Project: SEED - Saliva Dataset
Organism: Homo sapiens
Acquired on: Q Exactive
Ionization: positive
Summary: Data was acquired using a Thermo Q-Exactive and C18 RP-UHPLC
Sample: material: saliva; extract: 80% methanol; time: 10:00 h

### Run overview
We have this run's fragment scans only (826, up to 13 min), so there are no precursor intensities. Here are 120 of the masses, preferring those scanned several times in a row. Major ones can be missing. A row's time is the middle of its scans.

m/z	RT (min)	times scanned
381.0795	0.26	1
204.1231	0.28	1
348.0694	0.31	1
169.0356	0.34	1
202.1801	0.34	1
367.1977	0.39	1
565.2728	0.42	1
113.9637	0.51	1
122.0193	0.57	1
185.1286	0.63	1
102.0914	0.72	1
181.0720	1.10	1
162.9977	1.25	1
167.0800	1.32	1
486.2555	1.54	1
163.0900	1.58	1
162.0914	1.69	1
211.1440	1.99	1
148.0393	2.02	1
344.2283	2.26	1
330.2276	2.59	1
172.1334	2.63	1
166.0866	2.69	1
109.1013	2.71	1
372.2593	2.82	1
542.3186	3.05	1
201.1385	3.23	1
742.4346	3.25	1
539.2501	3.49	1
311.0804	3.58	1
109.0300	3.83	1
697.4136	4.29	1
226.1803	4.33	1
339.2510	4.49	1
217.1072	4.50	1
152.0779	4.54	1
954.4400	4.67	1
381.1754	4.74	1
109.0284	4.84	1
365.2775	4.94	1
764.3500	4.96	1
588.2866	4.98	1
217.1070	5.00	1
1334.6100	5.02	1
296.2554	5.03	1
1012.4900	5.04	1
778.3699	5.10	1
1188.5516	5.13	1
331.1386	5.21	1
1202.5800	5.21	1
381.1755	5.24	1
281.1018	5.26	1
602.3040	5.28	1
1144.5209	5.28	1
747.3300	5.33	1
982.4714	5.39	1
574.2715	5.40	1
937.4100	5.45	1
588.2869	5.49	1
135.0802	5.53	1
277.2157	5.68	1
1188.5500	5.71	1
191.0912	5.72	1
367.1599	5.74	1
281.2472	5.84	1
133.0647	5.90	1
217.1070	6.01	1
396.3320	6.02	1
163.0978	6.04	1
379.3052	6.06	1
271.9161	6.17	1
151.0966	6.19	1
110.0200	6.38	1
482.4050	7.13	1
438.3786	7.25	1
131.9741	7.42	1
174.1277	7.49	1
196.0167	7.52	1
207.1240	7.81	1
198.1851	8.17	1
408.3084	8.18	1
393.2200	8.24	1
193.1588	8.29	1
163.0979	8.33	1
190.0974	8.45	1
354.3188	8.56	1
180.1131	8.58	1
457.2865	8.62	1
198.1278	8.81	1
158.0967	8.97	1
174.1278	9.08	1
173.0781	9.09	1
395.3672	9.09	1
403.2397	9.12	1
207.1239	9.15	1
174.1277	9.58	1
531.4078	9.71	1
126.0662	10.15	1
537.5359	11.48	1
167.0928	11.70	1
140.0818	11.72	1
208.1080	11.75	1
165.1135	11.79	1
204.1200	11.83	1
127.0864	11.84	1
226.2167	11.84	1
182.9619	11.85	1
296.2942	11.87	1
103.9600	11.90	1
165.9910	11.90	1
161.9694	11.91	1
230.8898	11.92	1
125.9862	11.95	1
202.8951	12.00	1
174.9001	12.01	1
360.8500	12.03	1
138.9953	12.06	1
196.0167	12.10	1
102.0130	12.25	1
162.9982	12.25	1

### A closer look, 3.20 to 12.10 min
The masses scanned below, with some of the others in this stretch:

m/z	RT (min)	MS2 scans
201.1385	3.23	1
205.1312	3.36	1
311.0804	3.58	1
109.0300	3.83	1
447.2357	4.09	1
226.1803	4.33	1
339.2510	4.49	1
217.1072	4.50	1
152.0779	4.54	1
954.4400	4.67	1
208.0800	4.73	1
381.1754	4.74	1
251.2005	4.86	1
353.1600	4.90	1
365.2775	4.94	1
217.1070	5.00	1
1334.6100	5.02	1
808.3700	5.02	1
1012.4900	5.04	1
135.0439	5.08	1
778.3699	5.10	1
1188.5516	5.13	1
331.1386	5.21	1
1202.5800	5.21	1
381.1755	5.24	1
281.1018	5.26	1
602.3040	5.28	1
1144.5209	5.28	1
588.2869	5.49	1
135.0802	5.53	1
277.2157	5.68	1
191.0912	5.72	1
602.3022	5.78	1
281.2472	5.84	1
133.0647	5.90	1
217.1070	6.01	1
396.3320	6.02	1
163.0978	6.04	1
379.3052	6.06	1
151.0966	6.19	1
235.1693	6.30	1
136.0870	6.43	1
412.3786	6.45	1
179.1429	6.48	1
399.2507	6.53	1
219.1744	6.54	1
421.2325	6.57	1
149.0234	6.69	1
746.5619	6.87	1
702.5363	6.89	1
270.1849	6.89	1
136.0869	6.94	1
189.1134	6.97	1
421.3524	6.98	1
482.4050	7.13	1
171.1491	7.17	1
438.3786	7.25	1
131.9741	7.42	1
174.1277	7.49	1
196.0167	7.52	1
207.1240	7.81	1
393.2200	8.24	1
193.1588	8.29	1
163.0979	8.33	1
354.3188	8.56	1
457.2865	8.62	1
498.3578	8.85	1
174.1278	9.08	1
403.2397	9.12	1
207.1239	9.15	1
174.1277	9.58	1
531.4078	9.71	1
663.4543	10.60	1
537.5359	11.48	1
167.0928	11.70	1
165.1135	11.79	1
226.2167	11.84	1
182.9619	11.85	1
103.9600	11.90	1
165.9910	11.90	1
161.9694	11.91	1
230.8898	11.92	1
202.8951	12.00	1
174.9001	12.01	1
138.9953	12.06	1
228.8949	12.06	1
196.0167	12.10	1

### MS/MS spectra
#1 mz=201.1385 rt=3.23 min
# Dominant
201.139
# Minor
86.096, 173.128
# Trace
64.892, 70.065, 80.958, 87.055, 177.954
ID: Best ion formula, uncertain: C13H17N2+. Confidence 0.72.
Peak formulas, by exact mass:
- 201.139 precursor
- 86.096 C5H12N+ loss of C8H5N
- 70.065 C4H8N+ loss of C9H9N

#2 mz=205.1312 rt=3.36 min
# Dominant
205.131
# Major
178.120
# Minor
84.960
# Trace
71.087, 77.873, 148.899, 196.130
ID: The ion is C10H18N2NaO+. Confidence 0.94.
Peak formulas, by exact mass:
- 205.131 precursor
- 178.120 C9H17NNaO+ loss of HCN

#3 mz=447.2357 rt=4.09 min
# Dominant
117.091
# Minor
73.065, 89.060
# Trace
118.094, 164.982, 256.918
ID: Best ion formula, uncertain: C18H40O10P+. Confidence 0.55.
Peak formulas, by exact mass:
- 117.091 C6H13O2+
- 89.060 C4H9O2+
- 73.065 C4H9O+
Candidates for C18H39O10P [M+H]+, with the chance of each:
- tris[2-(2-ethoxyethoxy)ethyl] phosphate, CCOCCOCCOP(=O)(OCCOCCOCC)OCCOCCOCC, p=0.11
- bis[2-[2-(2-ethoxyethoxy)ethoxy]ethyl] ethyl phosphate, CCOCCOCCOCCOP(=O)(OCC)OCCOCCOCCOCC, p=0.04
- not listed, p=0.85

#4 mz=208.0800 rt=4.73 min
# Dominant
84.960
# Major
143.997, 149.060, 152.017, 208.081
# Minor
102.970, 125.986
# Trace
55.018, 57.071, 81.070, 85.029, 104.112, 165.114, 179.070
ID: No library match. No confident formula. Mass differences fit C4H8 to 152.017. Fragments with one fitting formula: 85.029 C4H5O2+, 81.070 C6H9+, 55.018 C3H3O+.

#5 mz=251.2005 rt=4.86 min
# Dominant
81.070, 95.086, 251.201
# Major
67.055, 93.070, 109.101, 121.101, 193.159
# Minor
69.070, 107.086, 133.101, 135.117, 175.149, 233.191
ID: The ion is C16H27O2+. Confidence 1.00.
Peak formulas, by exact mass:
- 251.201 precursor
- 233.191 C16H25O+ loss of H2O
- 193.159 C13H21O+ loss of C3H6O
- 175.149 C13H19+ loss of C3H8O2
- 135.117 C10H15+ loss of C6H12O2
- 133.101 C10H13+ loss of C6H14O2
- 121.101 C9H13+ loss of C7H14O2
- 109.101 C8H13+ loss of C8H14O2
- 107.086 C8H11+ loss of C8H16O2
- 95.086 C7H11+ loss of C9H16O2
- 93.070 C7H9+ loss of C9H18O2
- 81.070 C6H9+ loss of C10H18O2
- 69.070 C5H9+ loss of C11H18O2
- 67.055 C5H7+ loss of C11H20O2

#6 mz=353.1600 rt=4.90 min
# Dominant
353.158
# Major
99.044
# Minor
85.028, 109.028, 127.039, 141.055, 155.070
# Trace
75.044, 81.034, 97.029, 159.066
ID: Level 4: C18H24O7 | [M+H]+.
Peak formulas, by exact mass:
- 353.158 precursor
- 159.066 C7H11O4+ loss of C11H14O3
- 155.070 C8H11O3+ loss of C10H14O4
- 141.055 C7H9O3+
- 127.039 C6H7O3+
- 109.028 C6H5O2+
- 99.044 C5H7O2+
- 97.029 C5H5O2+
- 85.028 C4H5O2+
- 81.034 C5H5O+
- 75.044 C3H7O2+

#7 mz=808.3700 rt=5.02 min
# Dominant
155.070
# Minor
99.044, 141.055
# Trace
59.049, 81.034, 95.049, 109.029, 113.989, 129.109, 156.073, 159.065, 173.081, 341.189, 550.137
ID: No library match. No confident formula. Fragments with one fitting formula: 173.081 C8H13O4+, 159.065 C7H11O4+, 155.070 C8H11O3+, 141.055 C7H9O3+, 109.029 C6H5O2+, 99.044 C5H7O2+, 95.049 C6H7O+, 81.034 C5H5O+, 59.049 C3H7O+.

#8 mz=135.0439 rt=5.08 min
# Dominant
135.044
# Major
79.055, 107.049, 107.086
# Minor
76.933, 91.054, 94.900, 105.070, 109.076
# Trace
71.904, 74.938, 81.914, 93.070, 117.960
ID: The ion is C8H7O2+. Confidence 1.00.
Peak formulas, by exact mass:
- 135.044 precursor
- 107.049 C7H7O+ loss of CO
- 91.054 C7H7+ loss of CO2
- 79.055 C6H7+ loss of C2O2

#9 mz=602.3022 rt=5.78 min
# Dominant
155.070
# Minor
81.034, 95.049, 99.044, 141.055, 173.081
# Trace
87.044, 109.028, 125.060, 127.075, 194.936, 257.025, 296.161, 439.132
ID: Ion C25H48NO15+, likely [M+NH4]+ of C25H44O15; structure open. Confidence 0.87.
Peak formulas, by exact mass:
- 173.081 C8H13O4+
- 155.070 C8H11O3+
- 141.055 C7H9O3+
- 127.075 C7H11O2+
- 125.060 C7H9O2+
- 109.028 C6H5O2+
- 99.044 C5H7O2+
- 95.049 C6H7O+
- 87.044 C4H7O2+
- 81.034 C5H5O+

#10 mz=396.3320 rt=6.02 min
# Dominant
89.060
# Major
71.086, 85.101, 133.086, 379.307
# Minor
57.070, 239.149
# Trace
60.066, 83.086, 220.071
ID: [M+NH4]+ of C20H42O6; a weak lead is 2-[2-[2-[2-(2-decoxyethoxy)ethoxy]ethoxy]ethoxy]ethanol, CCCCCCCCCCOCCOCCOCCOCCOCCO or something close to it. Confidence 0.51. Likely class: Organooxygen compounds.
Peak formulas, by exact mass:
- 239.149 C10H23O6+ loss of C10H23N
- 133.086 C6H13O3+
- 89.060 C4H9O2+
- 85.101 C6H13+
- 83.086 C6H11+
- 71.086 C5H11+
- 57.070 C4H9+

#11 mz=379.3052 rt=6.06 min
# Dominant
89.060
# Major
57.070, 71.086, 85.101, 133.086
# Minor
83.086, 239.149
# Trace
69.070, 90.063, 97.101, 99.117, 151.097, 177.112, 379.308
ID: Elutes with scan 10, and together they fit one molecule, C20H42O6, as [M+NH4]+ there and [M+H]+ here. So this ion is probably C20H43O6+.
Peak formulas, by exact mass:
- 379.308 precursor
- 239.149 C10H23O6+ loss of C10H20
- 177.112 C8H17O4+
- 133.086 C6H13O3+
- 99.117 C7H15+
- 89.060 C4H9O2+
- 85.101 C6H13+
- 83.086 C6H11+
- 71.086 C5H11+
- 57.070 C4H9+

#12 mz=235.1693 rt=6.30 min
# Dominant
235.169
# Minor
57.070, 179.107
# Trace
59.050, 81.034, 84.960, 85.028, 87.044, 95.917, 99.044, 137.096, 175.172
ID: The ion is C15H23O2+. Confidence 1.00.
Peak formulas, by exact mass:
- 235.169 precursor
- 179.107 C11H15O2+ loss of C4H8
- 137.096 C9H13O+ loss of C6H10O
- 99.044 C5H7O2+ loss of C10H16
- 87.044 C4H7O2+ loss of C11H16
- 85.028 C4H5O2+ loss of C11H18
- 81.034 C5H5O+ loss of C10H18O
- 59.050 C3H7O+ loss of C12H16O
- 57.070 C4H9+ loss of C11H14O2

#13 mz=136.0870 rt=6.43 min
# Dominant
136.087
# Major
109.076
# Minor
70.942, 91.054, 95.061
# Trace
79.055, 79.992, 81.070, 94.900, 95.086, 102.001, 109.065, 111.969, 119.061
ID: The ion is C7H10N3+. Confidence 1.00.
Peak formulas, by exact mass:
- 136.087 precursor
- 119.061 C7H7N2+ loss of NH3
- 109.076 C6H9N2+ loss of HCN
- 95.061 C5H7N2+ loss of C2H3N
- 81.070 C6H9+ loss of CHN3
- 79.055 C6H7+ loss of CH3N3

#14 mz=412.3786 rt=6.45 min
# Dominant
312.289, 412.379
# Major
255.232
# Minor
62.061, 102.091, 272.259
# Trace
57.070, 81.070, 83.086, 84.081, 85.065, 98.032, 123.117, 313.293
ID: Ion C25H50NO3+, likely [M+H]+ of C25H49NO3; structure open. Confidence 0.89. Likely class: Fatty Acyls.
Peak formulas, by exact mass:
- 412.379 precursor
- 312.289 C19H38NO2+ loss of C6H12O
- 272.259 C16H34NO2+ loss of C9H16O
- 255.232 C16H31O2+ loss of C9H19NO
- 123.117 C9H15+
- 102.091 C5H12NO+
- 85.065 C5H9O+
- 62.061 C2H8NO+
Candidates for C25H49NO3 [M+H]+, with the chance of each:
- CCCCCCCCCCCCCC(=O)OCCN1C(C)(C)CC(O)CC1(C)C (in silico), p=0.18
- not listed, p=0.82

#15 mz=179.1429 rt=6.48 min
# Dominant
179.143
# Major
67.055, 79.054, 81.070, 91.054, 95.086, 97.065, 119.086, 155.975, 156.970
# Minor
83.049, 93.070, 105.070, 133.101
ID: The ion is C12H19O+. Confidence 1.00.
Peak formulas, by exact mass:
- 179.143 precursor
- 133.101 C10H13+ loss of C2H6O
- 119.086 C9H11+ loss of C3H8O
- 105.070 C8H9+ loss of C4H10O
- 97.065 C6H9O+ loss of C6H10
- 95.086 C7H11+ loss of C5H8O
- 93.070 C7H9+ loss of C5H10O
- 91.054 C7H7+ loss of C5H12O
- 83.049 C5H7O+ loss of C7H12
- 81.070 C6H9+ loss of C6H10O
- 79.054 C6H7+ loss of C6H12O
- 67.055 C5H7+ loss of C7H12O

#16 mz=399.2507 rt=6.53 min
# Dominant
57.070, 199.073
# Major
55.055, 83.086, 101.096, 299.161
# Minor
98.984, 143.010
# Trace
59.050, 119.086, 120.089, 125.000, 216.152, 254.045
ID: [M+H]+ of C18H39O7P: Tri(butoxyethyl)phosphate, CCCCOCCOP(=O)(OCCOCCCC)OCCOCCCC. Confidence 0.97. Likely class: Organic phosphoric acids and derivatives.
Peak formulas, by exact mass:
- 299.161 C12H28O6P+ from *OP(=O)(OCCOCCCC)OCCOCCCC
- 199.073 C6H16O5P+
- 143.010 C2H8O5P+
- 119.086 C9H11+
- 101.096 C6H13O+ from *CCOCCCC
- 98.984 H4O4P+
- 83.086 C6H11+
- 59.050 C3H7O+
- 57.070 C4H9+ from *CCCC
- 55.055 C4H7+
Candidates for C18H39O7P [M+H]+, with the chance of each:
- Tri(butoxyethyl)phosphate, CCCCOCCOP(=O)(OCCOCCCC)OCCOCCCC, p=0.97
- not listed, p=0.03

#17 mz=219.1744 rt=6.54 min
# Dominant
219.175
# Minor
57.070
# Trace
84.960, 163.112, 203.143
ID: Ion C15H23O+, likely [M+H]+ of C15H22O; structure open. Confidence 0.99.
Peak formulas, by exact mass:
- 219.175 precursor
- 203.143 C14H19O+ loss of CH4
- 163.112 C11H15O+ loss of C4H8
- 57.070 C4H9+ loss of C11H14O
Candidates for C15H22O [M+H]+, with the chance of each:
- 3,5-Di-tert-butylbenzaldehyde, CC(C)(C)c1cc(C=O)cc(C(C)(C)C)c1, p=0.13
- not listed, p=0.87

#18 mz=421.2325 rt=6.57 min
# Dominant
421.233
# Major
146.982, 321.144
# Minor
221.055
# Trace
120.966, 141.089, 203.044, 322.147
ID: Elutes with scan 16, and the two masses fit one molecule, C18H39O7P, as [M+H]+ there and [M+Na]+ here. So this ion is probably C18H39NaO7P+.
Peak formulas, by exact mass:
- 421.233 precursor
- 321.144 C12H27NaO6P+ loss of C6H12O
- 221.055 C6H15NaO5P+
- 203.044 C6H13NaO4P+
- 146.982 C2H5NaO4P+
Candidates for C18H39O7P [M+Na]+, with the chance of each:
- Tri(butoxyethyl)phosphate, CCCCOCCOP(=O)(OCCOCCCC)OCCOCCCC, p=0.17
- not listed, p=0.83

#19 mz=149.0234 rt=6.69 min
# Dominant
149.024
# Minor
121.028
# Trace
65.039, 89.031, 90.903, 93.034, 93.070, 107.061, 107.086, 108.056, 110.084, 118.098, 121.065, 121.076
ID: The ion is C8H5O3+. Confidence 1.00.
Peak formulas, by exact mass:
- 149.024 precursor
- 121.028 C7H5O2+ loss of CO
- 93.034 C6H5O+ loss of C2O2
- 65.039 C5H5+ loss of C3O3

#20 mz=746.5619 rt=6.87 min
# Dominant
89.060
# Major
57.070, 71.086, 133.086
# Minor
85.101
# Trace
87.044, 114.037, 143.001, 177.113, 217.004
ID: Ion C37H80NO13+, likely [M+NH4]+ of C37H76O13; structure open. Confidence 0.96. Likely class: Organooxygen compounds.
Peak formulas, by exact mass:
- 133.086 C6H13O3+
- 89.060 C4H9O2+
- 87.044 C4H7O2+
- 85.101 C6H13+
- 71.086 C5H11+
- 57.070 C4H9+

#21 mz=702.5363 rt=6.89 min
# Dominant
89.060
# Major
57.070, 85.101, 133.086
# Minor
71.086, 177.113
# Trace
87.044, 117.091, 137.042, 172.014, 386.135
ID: Ion C35H76NO12+, likely [M+NH4]+ of C35H72O12; structure open. Confidence 0.94.
Peak formulas, by exact mass:
- 177.113 C8H17O4+
- 133.086 C6H13O3+
- 117.091 C6H13O2+
- 89.060 C4H9O2+
- 87.044 C4H7O2+
- 85.101 C6H13+
- 71.086 C5H11+
- 57.070 C4H9+

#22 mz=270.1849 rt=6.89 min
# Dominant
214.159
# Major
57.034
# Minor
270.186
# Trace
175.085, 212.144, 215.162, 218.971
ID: Ion C18H24NO+, likely [M+H]+ of C18H23NO; structure open. Confidence 0.96.
Peak formulas, by exact mass:
- 270.186 precursor
- 214.159 C15H20N+ loss of C3H4O
- 212.144 C15H18N+ loss of C3H6O
- 57.034 C3H5O+

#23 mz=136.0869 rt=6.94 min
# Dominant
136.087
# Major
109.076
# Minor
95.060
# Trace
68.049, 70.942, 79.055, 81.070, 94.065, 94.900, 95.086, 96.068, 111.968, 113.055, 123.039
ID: The ion is C7H10N3+. Confidence 1.00.
Peak formulas, by exact mass:
- 136.087 precursor
- 109.076 C6H9N2+ loss of HCN
- 95.060 C5H7N2+ loss of C2H3N
- 94.065 C6H8N+ loss of CH2N2
- 81.070 C6H9+ loss of CHN3
- 79.055 C6H7+ loss of CH3N3
- 68.049 C4H6N+ loss of C3H4N2

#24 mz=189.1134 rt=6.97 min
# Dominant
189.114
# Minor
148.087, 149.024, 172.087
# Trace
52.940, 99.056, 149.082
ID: The ion is C10H13N4+. Confidence 1.00.
Peak formulas, by exact mass:
- 189.114 precursor
- 172.087 C10H10N3+ loss of NH3
- 149.082 C7H9N4+ loss of C3H4
- 148.087 C8H10N3+ loss of C2H3N

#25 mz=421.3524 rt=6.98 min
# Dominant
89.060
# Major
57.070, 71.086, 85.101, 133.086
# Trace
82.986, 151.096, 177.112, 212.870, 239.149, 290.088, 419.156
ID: Ion C23H49O6+, likely [M+H]+ of C23H48O6; structure open. Confidence 0.97. Likely class: Organooxygen compounds.
Peak formulas, by exact mass:
- 239.149 C10H23O6+ loss of C13H26
- 151.096 C6H15O4+
- 85.101 C6H13+
- 71.086 C5H11+
- 57.070 C4H9+
Candidates for C23H48O6 [M+H]+, with the chance of each:
- 2-[2-[2-[2-(2-tridecoxyethoxy)ethoxy]ethoxy]ethoxy]ethanol, CCCCCCCCCCCCCOCCOCCOCCOCCOCCO, p=0.48
- not listed, p=0.52

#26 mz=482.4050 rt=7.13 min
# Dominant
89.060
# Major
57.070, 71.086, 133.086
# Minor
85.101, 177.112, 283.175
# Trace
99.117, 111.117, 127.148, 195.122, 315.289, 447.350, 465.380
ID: Ion C25H56NO7+, likely [M+NH4]+ of C25H52O7; structure open. Confidence 0.99.
Peak formulas, by exact mass:
- 465.380 C25H53O7+ loss of NH3
- 283.175 C12H27O7+ loss of C13H29N
- 85.101 C6H13+
- 71.086 C5H11+
- 57.070 C4H9+

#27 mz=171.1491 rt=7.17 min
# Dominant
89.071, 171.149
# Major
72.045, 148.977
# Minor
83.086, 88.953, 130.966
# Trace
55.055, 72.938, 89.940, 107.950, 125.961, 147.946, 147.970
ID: Ion C9H19N2O+, likely [M+H]+ of C9H18N2O; structure open. Confidence 0.97.
Peak formulas, by exact mass:
- 171.149 precursor
- 89.071 C3H9N2O+ loss of C6H10
- 83.086 C6H11+ loss of C3H8N2O
- 72.045 C3H6NO+ loss of C6H13N
Candidates for C9H18N2O [M+H]+, with the chance of each:
- 3-Cyclohexyl-1,1-dimethylurea, CN(C)C(=O)NC1CCCCC1, p=0.46
- not listed, p=0.54

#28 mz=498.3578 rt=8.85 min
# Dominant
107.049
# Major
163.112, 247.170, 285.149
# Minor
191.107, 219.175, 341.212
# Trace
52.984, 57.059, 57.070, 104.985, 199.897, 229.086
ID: The ion is C31H48NO4+. Confidence 0.98.
Peak formulas, by exact mass:
- 341.212 C22H29O3+ loss of C9H19NO
- 285.149 C18H21O3+
- 247.170 C16H23O2+
- 229.086 C14H13O3+
- 219.175 C15H23O+
- 191.107 C12H15O2+
- 163.112 C11H15O+
- 107.049 C7H7O+
- 57.070 C4H9+

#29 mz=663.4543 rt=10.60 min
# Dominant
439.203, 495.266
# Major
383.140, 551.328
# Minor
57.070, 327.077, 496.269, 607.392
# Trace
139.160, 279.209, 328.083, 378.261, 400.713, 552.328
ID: The ion is C42H64O4P+. Confidence 0.95. Likely class: Organic phosphoric acids and derivatives.
Peak formulas, by exact mass:
- 607.392 C38H56O4P+ loss of C4H8
- 551.328 C34H48O4P+ loss of C8H16
- 495.266 C30H40O4P+ loss of C12H24
- 439.203 C26H32O4P+
- 383.140 C22H24O4P+
- 327.077 C18H16O4P+
- 57.070 C4H9+

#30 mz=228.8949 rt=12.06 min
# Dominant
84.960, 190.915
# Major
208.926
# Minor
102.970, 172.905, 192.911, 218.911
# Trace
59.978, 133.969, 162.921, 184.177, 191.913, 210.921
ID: Likely inorganic or metal-containing ion. Confidence 0.80.

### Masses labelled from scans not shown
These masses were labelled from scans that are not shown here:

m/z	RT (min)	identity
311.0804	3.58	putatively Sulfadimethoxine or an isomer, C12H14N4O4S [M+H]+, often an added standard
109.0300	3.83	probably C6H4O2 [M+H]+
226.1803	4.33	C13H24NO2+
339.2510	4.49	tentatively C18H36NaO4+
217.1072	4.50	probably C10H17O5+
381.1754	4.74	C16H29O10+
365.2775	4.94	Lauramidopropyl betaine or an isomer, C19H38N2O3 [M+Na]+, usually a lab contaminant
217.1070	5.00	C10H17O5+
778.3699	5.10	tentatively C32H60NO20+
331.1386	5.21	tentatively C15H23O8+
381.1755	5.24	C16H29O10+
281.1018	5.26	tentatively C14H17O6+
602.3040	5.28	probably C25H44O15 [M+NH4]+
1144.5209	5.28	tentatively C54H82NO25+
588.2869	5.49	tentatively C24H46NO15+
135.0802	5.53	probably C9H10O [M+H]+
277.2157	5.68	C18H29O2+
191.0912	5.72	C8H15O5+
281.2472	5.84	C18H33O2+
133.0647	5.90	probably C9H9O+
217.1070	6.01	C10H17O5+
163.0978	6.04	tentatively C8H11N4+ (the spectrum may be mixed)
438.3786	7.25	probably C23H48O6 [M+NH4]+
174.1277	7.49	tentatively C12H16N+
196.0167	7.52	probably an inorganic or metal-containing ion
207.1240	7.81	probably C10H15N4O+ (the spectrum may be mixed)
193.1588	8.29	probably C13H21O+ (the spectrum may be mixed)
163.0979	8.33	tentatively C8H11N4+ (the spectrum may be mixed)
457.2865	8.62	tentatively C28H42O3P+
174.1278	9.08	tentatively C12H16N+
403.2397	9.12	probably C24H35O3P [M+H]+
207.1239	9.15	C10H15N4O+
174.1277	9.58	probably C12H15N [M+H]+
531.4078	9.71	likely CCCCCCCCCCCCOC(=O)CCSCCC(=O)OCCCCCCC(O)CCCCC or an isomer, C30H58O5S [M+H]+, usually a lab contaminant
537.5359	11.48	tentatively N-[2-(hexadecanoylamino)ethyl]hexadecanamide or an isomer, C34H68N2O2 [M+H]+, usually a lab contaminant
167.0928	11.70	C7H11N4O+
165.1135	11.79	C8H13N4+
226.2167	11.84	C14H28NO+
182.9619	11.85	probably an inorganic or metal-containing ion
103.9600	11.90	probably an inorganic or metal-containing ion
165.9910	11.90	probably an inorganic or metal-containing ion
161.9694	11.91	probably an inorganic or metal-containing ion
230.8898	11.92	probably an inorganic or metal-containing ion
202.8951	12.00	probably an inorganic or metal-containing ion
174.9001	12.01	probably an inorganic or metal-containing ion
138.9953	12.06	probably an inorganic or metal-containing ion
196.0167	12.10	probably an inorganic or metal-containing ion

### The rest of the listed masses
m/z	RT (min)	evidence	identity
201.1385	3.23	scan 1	tentatively C13H17N2+
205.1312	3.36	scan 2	C10H18N2NaO+
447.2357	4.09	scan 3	tentatively C18H40O10P+
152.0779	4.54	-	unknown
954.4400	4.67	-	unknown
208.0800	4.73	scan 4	unknown
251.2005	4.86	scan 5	C16H27O2+
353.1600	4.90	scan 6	probably C18H24O7 [M+H]+
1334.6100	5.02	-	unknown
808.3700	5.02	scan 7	unknown
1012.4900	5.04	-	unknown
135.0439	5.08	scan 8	C8H7O2+
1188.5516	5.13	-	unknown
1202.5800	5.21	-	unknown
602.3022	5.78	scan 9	probably C25H44O15 [M+NH4]+
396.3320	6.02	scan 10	tentatively 2-[2-[2-[2-(2-decoxyethoxy)ethoxy]ethoxy]ethoxy]ethanol or an isomer, C20H42O6 [M+NH4]+, usually a lab contaminant
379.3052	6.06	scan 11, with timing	probably [M+H]+ of the molecule that gives 396.3320 (C20H42O6), usually a lab contaminant
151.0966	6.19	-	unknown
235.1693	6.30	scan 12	C15H23O2+
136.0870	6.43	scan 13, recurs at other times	C7H10N3+ (perhaps background, or a peak's tail)
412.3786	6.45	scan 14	probably C25H49NO3 [M+H]+
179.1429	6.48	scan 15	C12H19O+
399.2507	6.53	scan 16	Tri(butoxyethyl)phosphate, C18H39O7P [M+H]+, usually a lab contaminant
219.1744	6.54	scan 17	probably C15H22O [M+H]+
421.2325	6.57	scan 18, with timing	probably [M+Na]+ of the molecule that gives 399.2507 (Tri(butoxyethyl)phosphate), usually a lab contaminant
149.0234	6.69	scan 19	C8H5O3+
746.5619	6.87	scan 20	probably C37H76O13 [M+NH4]+
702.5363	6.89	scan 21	probably C35H72O12 [M+NH4]+
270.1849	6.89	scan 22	probably C18H23NO [M+H]+
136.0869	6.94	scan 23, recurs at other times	C7H10N3+ (perhaps background, or a peak's tail)
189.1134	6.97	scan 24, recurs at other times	C10H13N4+ (perhaps background, or a peak's tail)
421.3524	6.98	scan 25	probably C23H48O6 [M+H]+
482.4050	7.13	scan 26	probably C25H52O7 [M+NH4]+
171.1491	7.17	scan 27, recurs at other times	probably C9H18N2O [M+H]+ (perhaps background, or a peak's tail)
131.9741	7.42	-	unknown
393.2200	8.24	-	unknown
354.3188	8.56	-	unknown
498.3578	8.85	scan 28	C31H48NO4+
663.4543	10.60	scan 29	C42H64O4P+
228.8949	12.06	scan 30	probably an inorganic or metal-containing ion

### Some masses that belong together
- At 6.02 min, 2 masses probably come from one molecule, tentatively 2-[2-[2-[2-(2-decoxyethoxy)ethoxy]ethoxy]ethoxy]ethanol or an isomer (C20H42O6), usually a lab contaminant: 396.3320 [M+NH4]+ and 379.3052 [M+H]+.
- At 6.53 min, 2 masses probably come from one molecule, Tri(butoxyethyl)phosphate (C18H39O7P), usually a lab contaminant: 399.2507 [M+H]+ and 421.2325 [M+Na]+.